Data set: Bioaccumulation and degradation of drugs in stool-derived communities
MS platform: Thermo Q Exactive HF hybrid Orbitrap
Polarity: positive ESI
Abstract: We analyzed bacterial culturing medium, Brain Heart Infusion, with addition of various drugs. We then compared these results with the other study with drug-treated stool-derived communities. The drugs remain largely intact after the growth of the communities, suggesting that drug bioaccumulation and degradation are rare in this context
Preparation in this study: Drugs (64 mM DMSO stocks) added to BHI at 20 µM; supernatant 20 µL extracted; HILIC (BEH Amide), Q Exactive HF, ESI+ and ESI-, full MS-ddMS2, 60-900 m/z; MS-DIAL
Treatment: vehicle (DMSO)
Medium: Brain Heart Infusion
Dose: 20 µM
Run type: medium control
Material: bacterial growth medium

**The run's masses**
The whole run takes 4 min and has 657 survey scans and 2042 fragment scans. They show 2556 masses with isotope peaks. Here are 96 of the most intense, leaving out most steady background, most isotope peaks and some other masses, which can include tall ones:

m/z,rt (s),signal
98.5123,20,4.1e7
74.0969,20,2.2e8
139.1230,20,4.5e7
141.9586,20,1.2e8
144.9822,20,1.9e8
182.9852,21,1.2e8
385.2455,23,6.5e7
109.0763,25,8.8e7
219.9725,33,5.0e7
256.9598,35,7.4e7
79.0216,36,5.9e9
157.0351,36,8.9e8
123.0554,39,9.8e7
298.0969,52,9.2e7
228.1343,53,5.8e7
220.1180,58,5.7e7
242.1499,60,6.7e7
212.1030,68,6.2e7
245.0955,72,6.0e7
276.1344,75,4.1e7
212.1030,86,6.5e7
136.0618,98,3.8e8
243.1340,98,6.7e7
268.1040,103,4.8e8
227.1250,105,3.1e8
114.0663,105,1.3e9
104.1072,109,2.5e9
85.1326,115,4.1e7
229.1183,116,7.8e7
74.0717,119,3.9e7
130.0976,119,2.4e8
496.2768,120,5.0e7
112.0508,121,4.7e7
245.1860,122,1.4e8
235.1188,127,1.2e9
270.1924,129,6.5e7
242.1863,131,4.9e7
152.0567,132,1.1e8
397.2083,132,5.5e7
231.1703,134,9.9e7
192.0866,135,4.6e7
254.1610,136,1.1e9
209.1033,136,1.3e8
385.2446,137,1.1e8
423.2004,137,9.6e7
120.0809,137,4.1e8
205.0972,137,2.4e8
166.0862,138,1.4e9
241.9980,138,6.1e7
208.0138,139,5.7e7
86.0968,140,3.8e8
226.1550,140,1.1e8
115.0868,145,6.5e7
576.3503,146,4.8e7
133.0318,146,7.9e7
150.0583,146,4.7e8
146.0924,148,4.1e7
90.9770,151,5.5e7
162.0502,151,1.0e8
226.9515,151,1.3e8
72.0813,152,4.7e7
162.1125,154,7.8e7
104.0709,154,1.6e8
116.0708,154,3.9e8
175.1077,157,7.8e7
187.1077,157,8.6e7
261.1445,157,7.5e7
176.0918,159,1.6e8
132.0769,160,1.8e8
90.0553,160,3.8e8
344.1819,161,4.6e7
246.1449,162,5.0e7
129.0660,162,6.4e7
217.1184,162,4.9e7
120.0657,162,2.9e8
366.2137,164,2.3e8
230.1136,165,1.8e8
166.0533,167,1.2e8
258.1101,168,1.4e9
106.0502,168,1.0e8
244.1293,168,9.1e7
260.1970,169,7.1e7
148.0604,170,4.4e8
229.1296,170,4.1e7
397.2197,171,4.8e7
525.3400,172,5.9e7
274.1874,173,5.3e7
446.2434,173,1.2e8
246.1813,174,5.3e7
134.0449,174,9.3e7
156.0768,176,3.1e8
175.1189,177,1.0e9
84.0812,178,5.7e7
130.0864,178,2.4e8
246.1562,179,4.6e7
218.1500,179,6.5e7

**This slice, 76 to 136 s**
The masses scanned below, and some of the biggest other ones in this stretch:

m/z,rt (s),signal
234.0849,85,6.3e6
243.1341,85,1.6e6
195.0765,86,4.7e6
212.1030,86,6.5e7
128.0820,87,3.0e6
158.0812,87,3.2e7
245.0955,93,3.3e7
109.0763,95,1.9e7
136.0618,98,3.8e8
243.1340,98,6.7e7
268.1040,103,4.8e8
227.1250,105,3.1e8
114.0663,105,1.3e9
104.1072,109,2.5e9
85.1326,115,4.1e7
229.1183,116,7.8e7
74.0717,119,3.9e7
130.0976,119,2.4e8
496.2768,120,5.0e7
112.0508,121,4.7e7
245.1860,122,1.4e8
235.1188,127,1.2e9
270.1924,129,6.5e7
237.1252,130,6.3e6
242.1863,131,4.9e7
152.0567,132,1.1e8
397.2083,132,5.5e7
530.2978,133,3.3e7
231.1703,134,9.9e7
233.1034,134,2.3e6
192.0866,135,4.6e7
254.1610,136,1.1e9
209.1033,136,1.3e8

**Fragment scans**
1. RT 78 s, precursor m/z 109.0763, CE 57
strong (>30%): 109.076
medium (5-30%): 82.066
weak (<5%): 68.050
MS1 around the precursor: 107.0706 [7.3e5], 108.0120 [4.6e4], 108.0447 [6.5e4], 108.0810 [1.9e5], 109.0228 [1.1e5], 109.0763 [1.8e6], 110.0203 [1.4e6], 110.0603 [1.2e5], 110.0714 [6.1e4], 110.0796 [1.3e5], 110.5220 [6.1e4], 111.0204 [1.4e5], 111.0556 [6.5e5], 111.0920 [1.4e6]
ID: The ion is C6H9N2+.
Peak assignments: 68.050 C4H6N+ (loss of C2H3N); 82.066 C5H8N+ (loss of HCN); 109.076 precursor

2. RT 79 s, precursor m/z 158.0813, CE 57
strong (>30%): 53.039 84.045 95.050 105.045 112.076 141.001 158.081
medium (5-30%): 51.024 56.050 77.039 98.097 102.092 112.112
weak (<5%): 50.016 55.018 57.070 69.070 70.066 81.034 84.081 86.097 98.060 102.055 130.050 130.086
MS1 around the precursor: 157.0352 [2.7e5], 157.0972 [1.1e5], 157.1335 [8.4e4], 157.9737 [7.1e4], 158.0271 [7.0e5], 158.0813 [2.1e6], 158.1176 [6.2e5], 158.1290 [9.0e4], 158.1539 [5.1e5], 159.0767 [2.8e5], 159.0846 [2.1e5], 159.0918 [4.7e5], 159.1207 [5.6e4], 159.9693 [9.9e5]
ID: The ion is C7H12NO3+.
Peak assignments: 51.024 C4H3+; 53.039 C4H5+; 56.050 C3H6N+; 70.066 C4H8N+ (loss of C3H4O3); 77.039 C6H5+; 84.045 C4H6NO+ (loss of C3H6O2); 86.097 C5H12N+ (loss of C2O3); 95.050 C6H7O+ (loss of CH5NO2); 102.092 C5H12NO+ (loss of C2O2); 112.076 C6H10NO+ (loss of CH2O2); 130.086 C6H12NO2+ (loss of CO); 158.081 precursor

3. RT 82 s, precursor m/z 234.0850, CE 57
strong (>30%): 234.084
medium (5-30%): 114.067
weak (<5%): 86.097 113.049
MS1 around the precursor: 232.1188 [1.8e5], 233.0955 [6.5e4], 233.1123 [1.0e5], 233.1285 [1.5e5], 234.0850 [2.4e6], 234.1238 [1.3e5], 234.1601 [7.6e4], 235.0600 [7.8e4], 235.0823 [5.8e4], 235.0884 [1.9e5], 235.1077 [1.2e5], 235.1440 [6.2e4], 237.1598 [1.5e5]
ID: Ion C9H13N3NaO3+, likely [M+Na]+ of C9H13N3O3; structure open. Likely class: Carboxylic acids and derivatives. Another ion of the same compound would help confirm this.
Peak assignments: 86.097 C5H12N+; 114.067 C4H8N3O+; 234.084 precursor

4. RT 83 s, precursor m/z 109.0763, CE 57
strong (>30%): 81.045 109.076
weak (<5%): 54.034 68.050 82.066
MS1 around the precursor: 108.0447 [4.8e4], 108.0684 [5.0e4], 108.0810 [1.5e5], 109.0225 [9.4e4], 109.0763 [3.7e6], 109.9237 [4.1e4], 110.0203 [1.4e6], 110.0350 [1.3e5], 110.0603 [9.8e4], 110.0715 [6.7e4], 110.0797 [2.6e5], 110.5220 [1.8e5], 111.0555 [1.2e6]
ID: The ion is C6H9N2+.
Peak assignments: 81.045 C4H5N2+ (loss of C2H4); 82.066 C5H8N+ (loss of HCN); 109.076 precursor

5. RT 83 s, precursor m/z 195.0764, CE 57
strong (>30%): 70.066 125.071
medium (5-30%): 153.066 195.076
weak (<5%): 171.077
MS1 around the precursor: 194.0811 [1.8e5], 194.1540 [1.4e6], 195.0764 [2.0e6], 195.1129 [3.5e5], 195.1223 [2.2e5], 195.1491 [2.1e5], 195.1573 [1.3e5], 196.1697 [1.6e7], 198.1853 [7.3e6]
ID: The ion is C9H11N2O3+.
Peak assignments: 70.066 C4H8N+; 125.071 C6H9N2O+ (loss of C3H2O2); 153.066 C7H9N2O2+ (loss of C2H2O); 195.076 precursor

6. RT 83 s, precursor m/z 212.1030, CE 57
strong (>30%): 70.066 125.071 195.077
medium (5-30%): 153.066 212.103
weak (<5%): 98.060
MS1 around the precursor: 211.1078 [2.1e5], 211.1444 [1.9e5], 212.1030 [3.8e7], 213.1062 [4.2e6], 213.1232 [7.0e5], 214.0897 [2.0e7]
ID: Comes out with scan 3, and the two masses fit one molecule, C9H13N3O3, as [M+Na]+ there and [M+H]+ here. So this ion is probably C9H14N3O3+.
Peak assignments: 70.066 C4H8N+; 98.060 C5H8NO+; 125.071 C6H9N2O+ (loss of C3H5NO2); 153.066 C7H9N2O2+ (loss of C2H5NO); 195.077 C9H11N2O3+ (loss of NH3); 212.103 precursor

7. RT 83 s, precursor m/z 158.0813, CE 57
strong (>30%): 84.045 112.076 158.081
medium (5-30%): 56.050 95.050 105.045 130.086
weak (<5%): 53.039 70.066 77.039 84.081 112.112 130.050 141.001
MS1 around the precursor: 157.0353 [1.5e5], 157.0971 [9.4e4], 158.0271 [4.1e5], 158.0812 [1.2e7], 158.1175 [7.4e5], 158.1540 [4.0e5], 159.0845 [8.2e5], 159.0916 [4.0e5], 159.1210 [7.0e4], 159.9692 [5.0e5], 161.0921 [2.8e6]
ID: The ion is C7H12NO3+.
Peak assignments: 53.039 C4H5+; 56.050 C3H6N+; 70.066 C4H8N+ (loss of C3H4O3); 84.045 C4H6NO+ (loss of C3H6O2); 95.050 C6H7O+ (loss of CH5NO2); 112.076 C6H10NO+ (loss of CH2O2); 130.050 C5H8NO3+ (loss of C2H4); 130.086 C6H12NO2+ (loss of CO); 158.081 precursor

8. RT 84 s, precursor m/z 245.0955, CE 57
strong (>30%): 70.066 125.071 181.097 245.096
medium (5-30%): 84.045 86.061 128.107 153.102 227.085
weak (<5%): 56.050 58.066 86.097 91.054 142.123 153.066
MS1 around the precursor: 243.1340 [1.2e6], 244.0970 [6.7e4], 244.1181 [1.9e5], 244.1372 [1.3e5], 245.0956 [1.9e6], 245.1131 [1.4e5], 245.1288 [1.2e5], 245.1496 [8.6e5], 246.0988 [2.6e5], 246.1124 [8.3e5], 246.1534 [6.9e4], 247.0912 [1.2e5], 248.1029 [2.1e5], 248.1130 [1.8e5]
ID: Ion C10H17N2O3S+, likely [M+H]+ of C10H16N2O3S; structure open.
Peak assignments: 58.066 C3H8N+; 70.066 C4H8N+; 84.045 C4H6NO+; 86.061 C4H8NO+; 125.071 C6H9N2O+; 128.107 C7H14NO+; 153.066 C7H9N2O2+ (loss of C3H8OS); 153.102 C8H13N2O+ (loss of C2H4O2S); 181.097 C9H13N2O2+ (loss of CH4OS); 227.085 C10H15N2O2S+ (loss of H2O); 245.096 precursor
Possible structures for C10H16N2O3S [M+H]+ (probability): Cyclo(L-Pro-OMet), C[S+]([O-])CCC1NC(=O)C2CCCN2C1=O (49%); something else (51%)

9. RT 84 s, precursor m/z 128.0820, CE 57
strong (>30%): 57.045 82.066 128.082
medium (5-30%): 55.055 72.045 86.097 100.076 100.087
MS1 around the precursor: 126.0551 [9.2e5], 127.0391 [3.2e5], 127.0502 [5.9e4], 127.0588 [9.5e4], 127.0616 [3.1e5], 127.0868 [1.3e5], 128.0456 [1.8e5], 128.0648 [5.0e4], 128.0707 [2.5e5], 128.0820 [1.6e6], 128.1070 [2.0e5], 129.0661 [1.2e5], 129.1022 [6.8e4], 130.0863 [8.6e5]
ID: The ion is C5H10N3O+.
Peak assignments: 55.055 C4H7+ (loss of CH3N3O); 57.045 C2H5N2+ (loss of C3H5NO); 72.045 C3H6NO+ (loss of C2H4N2); 100.087 C4H10N3+ (loss of CO); 128.082 precursor
Possible structures for C5H9N3O [M+H]+ (probability): 2-imino-1,5-dimethylimidazolidin-4-one, CC1C(=O)NC(=N)N1C (8%); 2-imino-1,3-dimethylimidazolidin-4-one, CN1CC(=O)N(C)C1=N (6%); 5-methyl-2-methyliminoimidazolidin-4-one, CN=C1NC(=O)C(C)N1 (5%); something else (81%)

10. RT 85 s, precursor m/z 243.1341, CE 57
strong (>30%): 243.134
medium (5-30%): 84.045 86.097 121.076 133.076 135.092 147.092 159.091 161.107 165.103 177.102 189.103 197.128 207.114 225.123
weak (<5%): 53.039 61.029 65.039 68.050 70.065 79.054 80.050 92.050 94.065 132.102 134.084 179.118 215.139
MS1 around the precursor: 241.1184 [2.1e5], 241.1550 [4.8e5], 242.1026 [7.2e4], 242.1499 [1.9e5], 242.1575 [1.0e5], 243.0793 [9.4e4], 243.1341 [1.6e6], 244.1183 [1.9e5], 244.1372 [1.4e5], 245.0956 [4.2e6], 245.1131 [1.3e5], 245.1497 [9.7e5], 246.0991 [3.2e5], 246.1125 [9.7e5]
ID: Ion C11H19N2O4+, likely [M+H]+ of C11H18N2O4; structure open. Likely class: Diazines.
Peak assignments: 53.039 C4H5+; 61.029 C2H5O2+; 65.039 C5H5+; 68.050 C4H6N+; 70.065 C4H8N+; 79.054 C6H7+; 80.050 C5H6N+; 84.045 C4H6NO+; 86.097 C5H12N+; 92.050 C6H6N+; 94.065 C6H8N+; 121.076 C7H9N2+; 132.102 C6H14NO2+; 133.076 C8H9N2+; 134.084 C8H10N2+•; 135.092 C8H11N2+; 147.092 C9H11N2+; 159.091 C10H11N2+; 161.107 C10H13N2+; 165.103 C9H13N2O+ (loss of C2H6O3); 177.102 C10H13N2O+; 179.118 C10H15N2O+ (loss of CH2O2 + H2O); 189.103 C11H13N2O+ (loss of 3 H2O); 197.128 C10H17N2O2+ (loss of CH2O2); 207.114 C11H15N2O2+ (loss of 2 H2O); 215.139 C10H19N2O3+ (loss of CO); 225.123 C11H17N2O3+ (loss of H2O); 243.134 precursor

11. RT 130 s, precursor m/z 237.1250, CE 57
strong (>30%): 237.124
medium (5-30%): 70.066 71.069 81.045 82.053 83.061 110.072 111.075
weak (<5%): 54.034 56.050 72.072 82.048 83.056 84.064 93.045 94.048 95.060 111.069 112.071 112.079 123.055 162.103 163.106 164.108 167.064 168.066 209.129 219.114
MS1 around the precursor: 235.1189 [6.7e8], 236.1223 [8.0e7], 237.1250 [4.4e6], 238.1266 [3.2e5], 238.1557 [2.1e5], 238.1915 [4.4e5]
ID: Tentative composition C11H15N4O2+. What was isolated is the M+2 isotope of that ion.

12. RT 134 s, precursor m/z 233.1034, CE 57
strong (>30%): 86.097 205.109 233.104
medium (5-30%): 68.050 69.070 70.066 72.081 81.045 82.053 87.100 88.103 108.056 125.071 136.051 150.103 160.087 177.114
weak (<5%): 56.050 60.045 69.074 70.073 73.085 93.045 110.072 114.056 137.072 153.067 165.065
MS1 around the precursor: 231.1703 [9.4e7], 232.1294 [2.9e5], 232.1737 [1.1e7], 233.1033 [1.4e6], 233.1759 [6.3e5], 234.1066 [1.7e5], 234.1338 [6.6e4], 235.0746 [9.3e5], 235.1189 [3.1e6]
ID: The ion is C11H13N4O2+. Another ion of the same compound would help confirm this.
Peak assignments: 68.050 C4H6N+; 69.070 C5H9+; 70.066 C4H8N+; 81.045 C4H5N2+; 93.045 C5H5N2+; 108.056 C5H6N3+; 114.056 C5H8NO2+; 125.071 C6H9N2O+; 136.051 C6H6N3O+ (loss of C5H7NO); 137.072 C7H9N2O+ (loss of C4H4N2O); 150.103 C8H12N3+ (loss of C3HNO2); 160.087 C9H10N3+ (loss of C2H3NO2); 205.109 C10H13N4O+ (loss of CO); 233.104 precursor

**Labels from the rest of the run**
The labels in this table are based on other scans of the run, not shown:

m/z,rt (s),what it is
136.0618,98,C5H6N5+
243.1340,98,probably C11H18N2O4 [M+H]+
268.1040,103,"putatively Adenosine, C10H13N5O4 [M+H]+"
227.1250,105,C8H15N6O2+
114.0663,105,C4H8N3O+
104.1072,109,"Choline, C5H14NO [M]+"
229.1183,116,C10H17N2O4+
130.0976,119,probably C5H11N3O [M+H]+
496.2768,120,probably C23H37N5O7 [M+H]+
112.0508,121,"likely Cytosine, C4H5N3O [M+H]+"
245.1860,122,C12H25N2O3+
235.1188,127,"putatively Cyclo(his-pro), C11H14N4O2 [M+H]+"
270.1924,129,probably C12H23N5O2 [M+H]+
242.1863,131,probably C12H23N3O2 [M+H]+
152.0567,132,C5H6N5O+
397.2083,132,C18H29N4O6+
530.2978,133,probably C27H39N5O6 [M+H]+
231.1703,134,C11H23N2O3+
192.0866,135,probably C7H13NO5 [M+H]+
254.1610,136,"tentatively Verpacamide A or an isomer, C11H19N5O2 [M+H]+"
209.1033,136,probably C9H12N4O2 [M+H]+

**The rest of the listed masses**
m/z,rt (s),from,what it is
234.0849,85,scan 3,probably C9H13N3O3 [M+Na]+
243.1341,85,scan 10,probably C11H18N2O4 [M+H]+
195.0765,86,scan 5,C9H11N2O3+
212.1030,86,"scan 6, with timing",probably [M+H]+ of the molecule that gives 234.0849 (C9H13N3O3)
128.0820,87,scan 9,C5H10N3O+
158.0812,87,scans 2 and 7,C7H12NO3+
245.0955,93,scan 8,probably C10H16N2O3S [M+H]+
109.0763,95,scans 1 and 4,C6H9N2+
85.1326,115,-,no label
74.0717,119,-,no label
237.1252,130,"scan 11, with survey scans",probably an isotope peak of 235.1188
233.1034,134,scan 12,probably C11H13N4O2+

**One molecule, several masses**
- At 85 s, 2 masses probably come from one molecule, C9H13N3O3: 234.0849 [M+Na]+ and 212.1030 [M+H]+.